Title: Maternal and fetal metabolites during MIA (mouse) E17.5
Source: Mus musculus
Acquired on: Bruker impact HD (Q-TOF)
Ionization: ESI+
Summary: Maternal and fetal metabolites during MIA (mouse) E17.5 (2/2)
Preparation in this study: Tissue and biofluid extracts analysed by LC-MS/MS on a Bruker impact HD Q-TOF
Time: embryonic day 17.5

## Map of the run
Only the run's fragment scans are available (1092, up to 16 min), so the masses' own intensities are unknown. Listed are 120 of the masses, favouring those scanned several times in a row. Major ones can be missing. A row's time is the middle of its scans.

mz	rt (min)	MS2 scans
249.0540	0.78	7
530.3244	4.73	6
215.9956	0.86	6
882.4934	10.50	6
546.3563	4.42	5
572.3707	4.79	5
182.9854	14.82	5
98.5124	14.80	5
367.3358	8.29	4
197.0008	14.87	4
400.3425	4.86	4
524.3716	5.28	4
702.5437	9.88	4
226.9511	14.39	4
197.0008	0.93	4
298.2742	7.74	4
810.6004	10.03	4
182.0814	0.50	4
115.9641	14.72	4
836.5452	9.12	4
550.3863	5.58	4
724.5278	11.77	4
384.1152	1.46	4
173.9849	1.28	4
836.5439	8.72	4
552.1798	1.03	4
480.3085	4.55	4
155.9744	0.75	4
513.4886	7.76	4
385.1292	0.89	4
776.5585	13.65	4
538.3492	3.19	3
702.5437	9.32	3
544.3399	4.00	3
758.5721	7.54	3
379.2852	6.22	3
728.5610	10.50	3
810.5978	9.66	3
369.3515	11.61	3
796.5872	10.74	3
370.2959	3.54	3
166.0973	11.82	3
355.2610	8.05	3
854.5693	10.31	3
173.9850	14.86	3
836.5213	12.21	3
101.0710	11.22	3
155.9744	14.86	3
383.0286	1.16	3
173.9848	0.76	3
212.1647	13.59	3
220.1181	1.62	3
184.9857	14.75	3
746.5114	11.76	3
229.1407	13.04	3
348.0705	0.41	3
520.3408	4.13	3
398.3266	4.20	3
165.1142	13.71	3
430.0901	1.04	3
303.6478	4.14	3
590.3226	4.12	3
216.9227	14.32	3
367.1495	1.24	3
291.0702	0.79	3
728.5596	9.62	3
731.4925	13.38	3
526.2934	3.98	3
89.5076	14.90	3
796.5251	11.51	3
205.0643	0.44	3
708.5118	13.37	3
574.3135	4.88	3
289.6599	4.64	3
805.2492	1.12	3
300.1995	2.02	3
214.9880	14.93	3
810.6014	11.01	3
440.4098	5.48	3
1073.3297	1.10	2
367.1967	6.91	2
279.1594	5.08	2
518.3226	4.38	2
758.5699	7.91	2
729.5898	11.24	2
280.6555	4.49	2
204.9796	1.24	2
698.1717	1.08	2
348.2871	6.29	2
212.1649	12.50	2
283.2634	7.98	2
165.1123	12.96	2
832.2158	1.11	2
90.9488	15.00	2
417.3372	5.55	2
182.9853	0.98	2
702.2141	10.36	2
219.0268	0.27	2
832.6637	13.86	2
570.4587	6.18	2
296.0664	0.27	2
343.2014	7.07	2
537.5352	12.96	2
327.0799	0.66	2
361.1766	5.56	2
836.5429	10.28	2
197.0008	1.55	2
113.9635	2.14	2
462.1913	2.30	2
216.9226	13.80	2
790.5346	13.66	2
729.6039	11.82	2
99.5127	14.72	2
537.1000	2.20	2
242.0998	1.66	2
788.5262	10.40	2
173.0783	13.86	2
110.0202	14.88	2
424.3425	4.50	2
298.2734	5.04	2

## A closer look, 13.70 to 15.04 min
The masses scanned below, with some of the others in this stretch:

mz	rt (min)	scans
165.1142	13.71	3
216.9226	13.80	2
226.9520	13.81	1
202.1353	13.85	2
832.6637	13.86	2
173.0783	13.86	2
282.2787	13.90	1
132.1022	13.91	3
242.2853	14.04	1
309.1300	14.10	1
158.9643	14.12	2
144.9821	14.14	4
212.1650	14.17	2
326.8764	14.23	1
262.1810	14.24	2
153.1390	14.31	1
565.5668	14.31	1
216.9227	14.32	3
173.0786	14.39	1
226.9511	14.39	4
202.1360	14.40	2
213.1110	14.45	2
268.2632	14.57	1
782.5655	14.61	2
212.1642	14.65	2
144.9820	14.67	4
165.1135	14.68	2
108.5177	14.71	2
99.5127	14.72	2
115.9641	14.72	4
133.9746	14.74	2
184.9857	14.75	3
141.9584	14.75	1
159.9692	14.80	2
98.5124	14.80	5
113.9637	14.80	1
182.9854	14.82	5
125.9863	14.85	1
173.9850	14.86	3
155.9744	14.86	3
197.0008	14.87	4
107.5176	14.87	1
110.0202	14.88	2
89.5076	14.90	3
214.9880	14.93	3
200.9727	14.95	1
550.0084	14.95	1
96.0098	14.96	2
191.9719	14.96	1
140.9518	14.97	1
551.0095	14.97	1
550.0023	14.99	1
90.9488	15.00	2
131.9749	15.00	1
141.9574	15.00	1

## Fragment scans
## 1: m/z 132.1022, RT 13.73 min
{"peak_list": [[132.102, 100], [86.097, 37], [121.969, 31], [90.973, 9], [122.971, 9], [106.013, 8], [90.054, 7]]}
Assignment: Likely formula C6H13NO2 ([M+H]+, ion C6H14NO2+).

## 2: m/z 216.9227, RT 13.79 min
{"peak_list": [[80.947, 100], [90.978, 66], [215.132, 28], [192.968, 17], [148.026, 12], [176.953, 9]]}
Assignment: Probably not a sample metabolite as such: salt cluster ion, C2O2ClF3Na3+. This scan alone may not settle the call. (p = 0.95)

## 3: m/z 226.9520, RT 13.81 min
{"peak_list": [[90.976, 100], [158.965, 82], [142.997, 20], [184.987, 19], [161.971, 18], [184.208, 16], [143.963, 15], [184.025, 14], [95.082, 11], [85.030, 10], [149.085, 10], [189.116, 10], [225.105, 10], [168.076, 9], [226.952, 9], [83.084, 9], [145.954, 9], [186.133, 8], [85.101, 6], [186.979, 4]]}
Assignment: Reads as salt cluster ion. This scan alone may not settle the call. (p = 0.78)

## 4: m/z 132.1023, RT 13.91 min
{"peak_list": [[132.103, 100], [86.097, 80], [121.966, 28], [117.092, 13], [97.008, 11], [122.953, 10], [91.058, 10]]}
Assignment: Likely formula C6H13NO2 ([M+H]+, ion C6H14NO2+). (p = 0.95). Likely class: Carboxylic acids and derivatives.
Peak assignments:
- 86.097: C5H12N+ (loss of CH2O2)
- 132.103: precursor
Chance of each structure for C6H13NO2 [M+H]+:
- 0.31 Leucine, CC(C)CC(N)C(=O)O
- 0.03 Isoleucine, CCC(C)C(N)C(=O)O
- 0.66 none of these

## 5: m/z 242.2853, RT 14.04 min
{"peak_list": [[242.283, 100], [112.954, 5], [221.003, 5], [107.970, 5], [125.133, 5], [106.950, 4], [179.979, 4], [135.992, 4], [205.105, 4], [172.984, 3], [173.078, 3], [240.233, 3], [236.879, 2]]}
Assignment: Best ion formula, uncertain: C16H36N+. This scan alone may not settle the call.

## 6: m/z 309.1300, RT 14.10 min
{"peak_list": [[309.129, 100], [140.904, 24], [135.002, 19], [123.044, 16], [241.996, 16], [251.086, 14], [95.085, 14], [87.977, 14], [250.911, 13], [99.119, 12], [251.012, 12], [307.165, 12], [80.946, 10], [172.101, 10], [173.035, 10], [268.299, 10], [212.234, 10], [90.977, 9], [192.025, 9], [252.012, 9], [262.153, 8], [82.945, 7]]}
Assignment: Low-mass fragments fit 123.044 C7H7O2+, 95.085 C7H11+.

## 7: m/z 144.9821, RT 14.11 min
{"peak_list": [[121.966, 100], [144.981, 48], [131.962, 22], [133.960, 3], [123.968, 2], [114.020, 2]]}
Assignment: Reads as inorganic or metal-containing ion. (p = 0.80)

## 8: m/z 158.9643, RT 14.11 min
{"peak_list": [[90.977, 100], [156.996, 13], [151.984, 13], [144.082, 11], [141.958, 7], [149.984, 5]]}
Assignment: Reads as salt cluster ion. (p = 0.65)

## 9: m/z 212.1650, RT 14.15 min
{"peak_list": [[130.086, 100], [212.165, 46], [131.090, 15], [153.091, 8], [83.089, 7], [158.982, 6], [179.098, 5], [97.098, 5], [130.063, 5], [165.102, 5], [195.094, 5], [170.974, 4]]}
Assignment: Composition C12H22NO2+; not identified further. This scan alone may not settle the call. (p = 0.96).
Peak assignments:
- 130.086: C6H12NO2+ (loss of C6H10)
- 153.091: C9H13O2+ (loss of C3H9N)
- 212.165: precursor
Chance of each structure for C12H21NO2 [M+H]+:
- 0.22 1-cyclohexylpiperidine-2-carboxylic acid, O=C(O)C1CCCCN1C1CCCCC1
- 0.18 1-(cyclohexylamino)cyclopentane-1-carboxylic acid, O=C(O)C1(NC2CCCCC2)CCCC1
- 0.04 cyclohexyl piperidine-2-carboxylate, O=C(OC1CCCCC1)C1CCCCN1
- 0.56 none of these

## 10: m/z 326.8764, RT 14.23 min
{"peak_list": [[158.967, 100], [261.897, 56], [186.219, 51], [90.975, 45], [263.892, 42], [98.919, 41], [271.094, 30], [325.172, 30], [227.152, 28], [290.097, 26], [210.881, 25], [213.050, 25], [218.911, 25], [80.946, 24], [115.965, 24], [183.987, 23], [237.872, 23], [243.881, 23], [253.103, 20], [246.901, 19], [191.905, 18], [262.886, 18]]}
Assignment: Reads as inorganic or metal-containing ion. This scan alone may not settle the call. (p = 0.78)

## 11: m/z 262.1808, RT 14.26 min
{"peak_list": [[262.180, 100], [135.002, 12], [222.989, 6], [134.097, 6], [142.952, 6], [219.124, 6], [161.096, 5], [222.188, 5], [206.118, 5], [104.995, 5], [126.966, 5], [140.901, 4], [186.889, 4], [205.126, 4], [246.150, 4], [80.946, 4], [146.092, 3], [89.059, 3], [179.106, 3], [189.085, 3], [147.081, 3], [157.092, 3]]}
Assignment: Best ion formula, uncertain: C16H24NO2+. This scan alone may not settle the call.

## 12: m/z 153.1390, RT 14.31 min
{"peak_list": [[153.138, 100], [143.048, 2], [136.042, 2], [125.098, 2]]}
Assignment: Best ion formula, uncertain: C9H17N2+. This scan alone may not settle the call.

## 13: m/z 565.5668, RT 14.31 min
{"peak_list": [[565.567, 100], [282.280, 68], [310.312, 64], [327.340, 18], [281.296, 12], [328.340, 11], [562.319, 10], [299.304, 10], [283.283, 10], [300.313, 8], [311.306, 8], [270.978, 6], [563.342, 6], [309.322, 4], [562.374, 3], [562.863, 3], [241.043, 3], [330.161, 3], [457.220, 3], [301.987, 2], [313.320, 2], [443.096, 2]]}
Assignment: Composition C36H73N2O2+; not identified further. This scan alone may not settle the call.

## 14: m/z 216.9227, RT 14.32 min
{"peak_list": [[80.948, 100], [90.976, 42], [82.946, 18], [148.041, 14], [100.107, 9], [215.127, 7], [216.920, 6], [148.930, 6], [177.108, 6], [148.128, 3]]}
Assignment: Probably not a sample metabolite as such: salt cluster ion, C2O2ClF3Na3+. (p = 0.97)

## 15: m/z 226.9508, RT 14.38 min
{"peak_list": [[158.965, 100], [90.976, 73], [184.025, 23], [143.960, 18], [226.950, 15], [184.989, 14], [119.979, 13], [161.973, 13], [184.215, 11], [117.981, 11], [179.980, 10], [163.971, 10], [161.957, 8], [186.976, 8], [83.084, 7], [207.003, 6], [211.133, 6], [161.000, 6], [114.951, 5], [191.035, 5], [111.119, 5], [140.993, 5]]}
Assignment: Reads as salt cluster ion. This scan alone may not settle the call. (p = 0.78)

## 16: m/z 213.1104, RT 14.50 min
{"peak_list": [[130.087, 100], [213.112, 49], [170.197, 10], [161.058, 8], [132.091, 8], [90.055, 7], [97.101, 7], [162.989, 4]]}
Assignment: Low-mass fragments fit 97.101 C7H13+, 90.055 C3H8NO2+.

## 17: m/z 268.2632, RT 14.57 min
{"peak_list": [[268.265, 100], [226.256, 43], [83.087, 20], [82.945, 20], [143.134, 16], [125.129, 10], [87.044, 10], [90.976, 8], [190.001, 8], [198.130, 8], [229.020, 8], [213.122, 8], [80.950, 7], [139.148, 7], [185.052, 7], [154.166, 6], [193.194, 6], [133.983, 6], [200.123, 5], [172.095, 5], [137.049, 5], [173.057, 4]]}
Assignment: Composition C17H34NO+; not identified further. This scan alone may not settle the call.

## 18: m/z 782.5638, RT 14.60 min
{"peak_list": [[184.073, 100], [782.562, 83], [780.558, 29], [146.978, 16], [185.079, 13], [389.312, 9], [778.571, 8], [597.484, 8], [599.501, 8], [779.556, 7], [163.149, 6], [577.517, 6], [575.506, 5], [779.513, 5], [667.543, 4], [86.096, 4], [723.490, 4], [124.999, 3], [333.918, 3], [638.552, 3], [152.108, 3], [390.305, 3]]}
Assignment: Best ion formula, uncertain: C42H82NNaO8P+. This scan alone may not settle the call. (p = 0.84).
Peak assignments:
- 163.149: C12H19+
- 667.543: C40H76O5P+
- 782.562: precursor

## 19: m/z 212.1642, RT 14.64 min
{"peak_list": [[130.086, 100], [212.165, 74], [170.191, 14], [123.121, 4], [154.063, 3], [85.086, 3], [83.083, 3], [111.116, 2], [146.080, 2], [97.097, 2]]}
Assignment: Composition C12H22NO2+; not identified further. This scan alone may not settle the call. (p = 0.97).
Peak assignments:
- 130.086: C6H12NO2+ (loss of C6H10)
- 212.165: precursor
Chance of each structure for C12H21NO2 [M+H]+:
- 0.22 1-cyclohexylpiperidine-2-carboxylic acid, O=C(O)C1CCCCN1C1CCCCC1
- 0.18 1-(cyclohexylamino)cyclopentane-1-carboxylic acid, O=C(O)C1(NC2CCCCC2)CCCC1
- 0.04 cyclohexyl piperidine-2-carboxylate, O=C(OC1CCCCC1)C1CCCCN1
- 0.56 none of these

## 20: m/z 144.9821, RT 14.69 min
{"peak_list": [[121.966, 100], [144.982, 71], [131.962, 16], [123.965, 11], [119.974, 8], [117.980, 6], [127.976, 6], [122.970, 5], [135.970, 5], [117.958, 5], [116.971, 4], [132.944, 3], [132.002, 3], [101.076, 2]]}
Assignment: Reads as inorganic or metal-containing ion. (p = 0.80)

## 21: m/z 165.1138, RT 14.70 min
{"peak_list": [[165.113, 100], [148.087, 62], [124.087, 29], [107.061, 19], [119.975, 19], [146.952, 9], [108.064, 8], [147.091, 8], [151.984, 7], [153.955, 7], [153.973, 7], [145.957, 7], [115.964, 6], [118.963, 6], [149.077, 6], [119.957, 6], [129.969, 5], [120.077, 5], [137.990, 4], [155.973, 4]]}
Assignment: Best ion formula, uncertain: C8H13N4+.

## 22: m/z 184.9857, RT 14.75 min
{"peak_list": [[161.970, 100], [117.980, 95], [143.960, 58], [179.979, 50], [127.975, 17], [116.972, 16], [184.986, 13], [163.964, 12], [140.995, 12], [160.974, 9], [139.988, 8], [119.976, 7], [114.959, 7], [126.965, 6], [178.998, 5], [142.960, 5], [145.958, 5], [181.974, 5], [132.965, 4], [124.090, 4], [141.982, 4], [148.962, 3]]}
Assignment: Reads as inorganic or metal-containing ion. (p = 0.80)

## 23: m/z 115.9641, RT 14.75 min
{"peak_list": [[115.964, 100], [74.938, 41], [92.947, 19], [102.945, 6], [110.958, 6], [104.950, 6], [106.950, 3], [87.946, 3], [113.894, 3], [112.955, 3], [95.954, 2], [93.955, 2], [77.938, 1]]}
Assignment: Reads as inorganic or metal-containing ion. (p = 0.80)

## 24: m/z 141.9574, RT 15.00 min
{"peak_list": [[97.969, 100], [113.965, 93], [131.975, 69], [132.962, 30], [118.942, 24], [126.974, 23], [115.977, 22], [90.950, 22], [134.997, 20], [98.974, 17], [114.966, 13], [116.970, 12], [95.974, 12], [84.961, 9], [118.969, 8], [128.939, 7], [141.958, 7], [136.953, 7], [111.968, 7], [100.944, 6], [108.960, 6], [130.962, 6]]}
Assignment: Reads as inorganic or metal-containing ion. (p = 0.80)

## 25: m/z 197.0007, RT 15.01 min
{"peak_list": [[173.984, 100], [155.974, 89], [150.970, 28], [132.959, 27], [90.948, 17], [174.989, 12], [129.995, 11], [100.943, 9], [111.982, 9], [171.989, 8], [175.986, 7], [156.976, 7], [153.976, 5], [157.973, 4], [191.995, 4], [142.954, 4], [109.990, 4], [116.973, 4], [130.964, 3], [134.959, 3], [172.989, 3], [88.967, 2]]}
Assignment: Reads as inorganic or metal-containing ion. (p = 0.80)

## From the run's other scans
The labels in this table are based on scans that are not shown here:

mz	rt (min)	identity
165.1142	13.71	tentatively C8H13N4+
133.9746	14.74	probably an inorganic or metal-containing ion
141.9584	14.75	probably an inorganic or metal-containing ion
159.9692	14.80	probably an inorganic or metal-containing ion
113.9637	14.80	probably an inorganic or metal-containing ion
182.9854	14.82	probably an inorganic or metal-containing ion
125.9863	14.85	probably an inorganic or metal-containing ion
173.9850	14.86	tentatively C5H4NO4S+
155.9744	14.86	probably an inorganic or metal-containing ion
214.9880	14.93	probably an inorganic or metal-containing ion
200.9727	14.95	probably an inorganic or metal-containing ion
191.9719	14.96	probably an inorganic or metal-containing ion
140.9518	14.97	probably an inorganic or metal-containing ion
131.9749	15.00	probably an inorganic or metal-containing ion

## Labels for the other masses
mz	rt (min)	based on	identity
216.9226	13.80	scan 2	probably a salt cluster ion
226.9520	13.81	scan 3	probably a salt cluster ion
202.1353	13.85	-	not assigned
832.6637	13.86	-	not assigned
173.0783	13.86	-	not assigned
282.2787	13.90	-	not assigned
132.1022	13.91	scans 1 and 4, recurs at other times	probably C6H13NO2 [M+H]+ (perhaps background, or a peak's tail)
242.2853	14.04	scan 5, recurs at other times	tentatively C16H36N+ (perhaps background, or a peak's tail)
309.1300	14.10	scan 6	not assigned
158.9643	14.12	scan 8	probably a salt cluster ion
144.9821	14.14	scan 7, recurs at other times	probably an inorganic or metal-containing ion (perhaps background, or a peak's tail)
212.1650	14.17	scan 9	probably C12H22NO2+
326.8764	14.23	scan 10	probably an inorganic or metal-containing ion
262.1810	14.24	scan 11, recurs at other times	tentatively C16H24NO2+ (perhaps background, or a peak's tail)
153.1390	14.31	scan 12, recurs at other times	tentatively C9H17N2+ (perhaps background, or a peak's tail)
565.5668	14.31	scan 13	probably C36H73N2O2+
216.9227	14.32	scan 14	probably a salt cluster ion
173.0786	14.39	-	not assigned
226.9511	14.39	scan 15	probably a salt cluster ion
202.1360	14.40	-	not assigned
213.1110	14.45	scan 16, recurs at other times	not assigned (perhaps background, or a peak's tail)
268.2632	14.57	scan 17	probably C17H34NO+
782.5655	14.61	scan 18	tentatively C42H82NNaO8P+
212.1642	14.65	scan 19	probably C12H22NO2+
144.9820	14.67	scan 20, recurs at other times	probably an inorganic or metal-containing ion (perhaps background, or a peak's tail)
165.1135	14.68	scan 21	tentatively C8H13N4+
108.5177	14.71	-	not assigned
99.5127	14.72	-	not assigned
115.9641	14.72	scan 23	probably an inorganic or metal-containing ion
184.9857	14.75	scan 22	probably an inorganic or metal-containing ion
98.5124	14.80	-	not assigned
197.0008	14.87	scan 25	probably an inorganic or metal-containing ion
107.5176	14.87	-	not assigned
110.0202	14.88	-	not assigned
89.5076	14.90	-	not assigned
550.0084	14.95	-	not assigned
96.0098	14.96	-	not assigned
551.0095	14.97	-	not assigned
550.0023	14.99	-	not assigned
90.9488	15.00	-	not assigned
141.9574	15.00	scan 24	probably an inorganic or metal-containing ion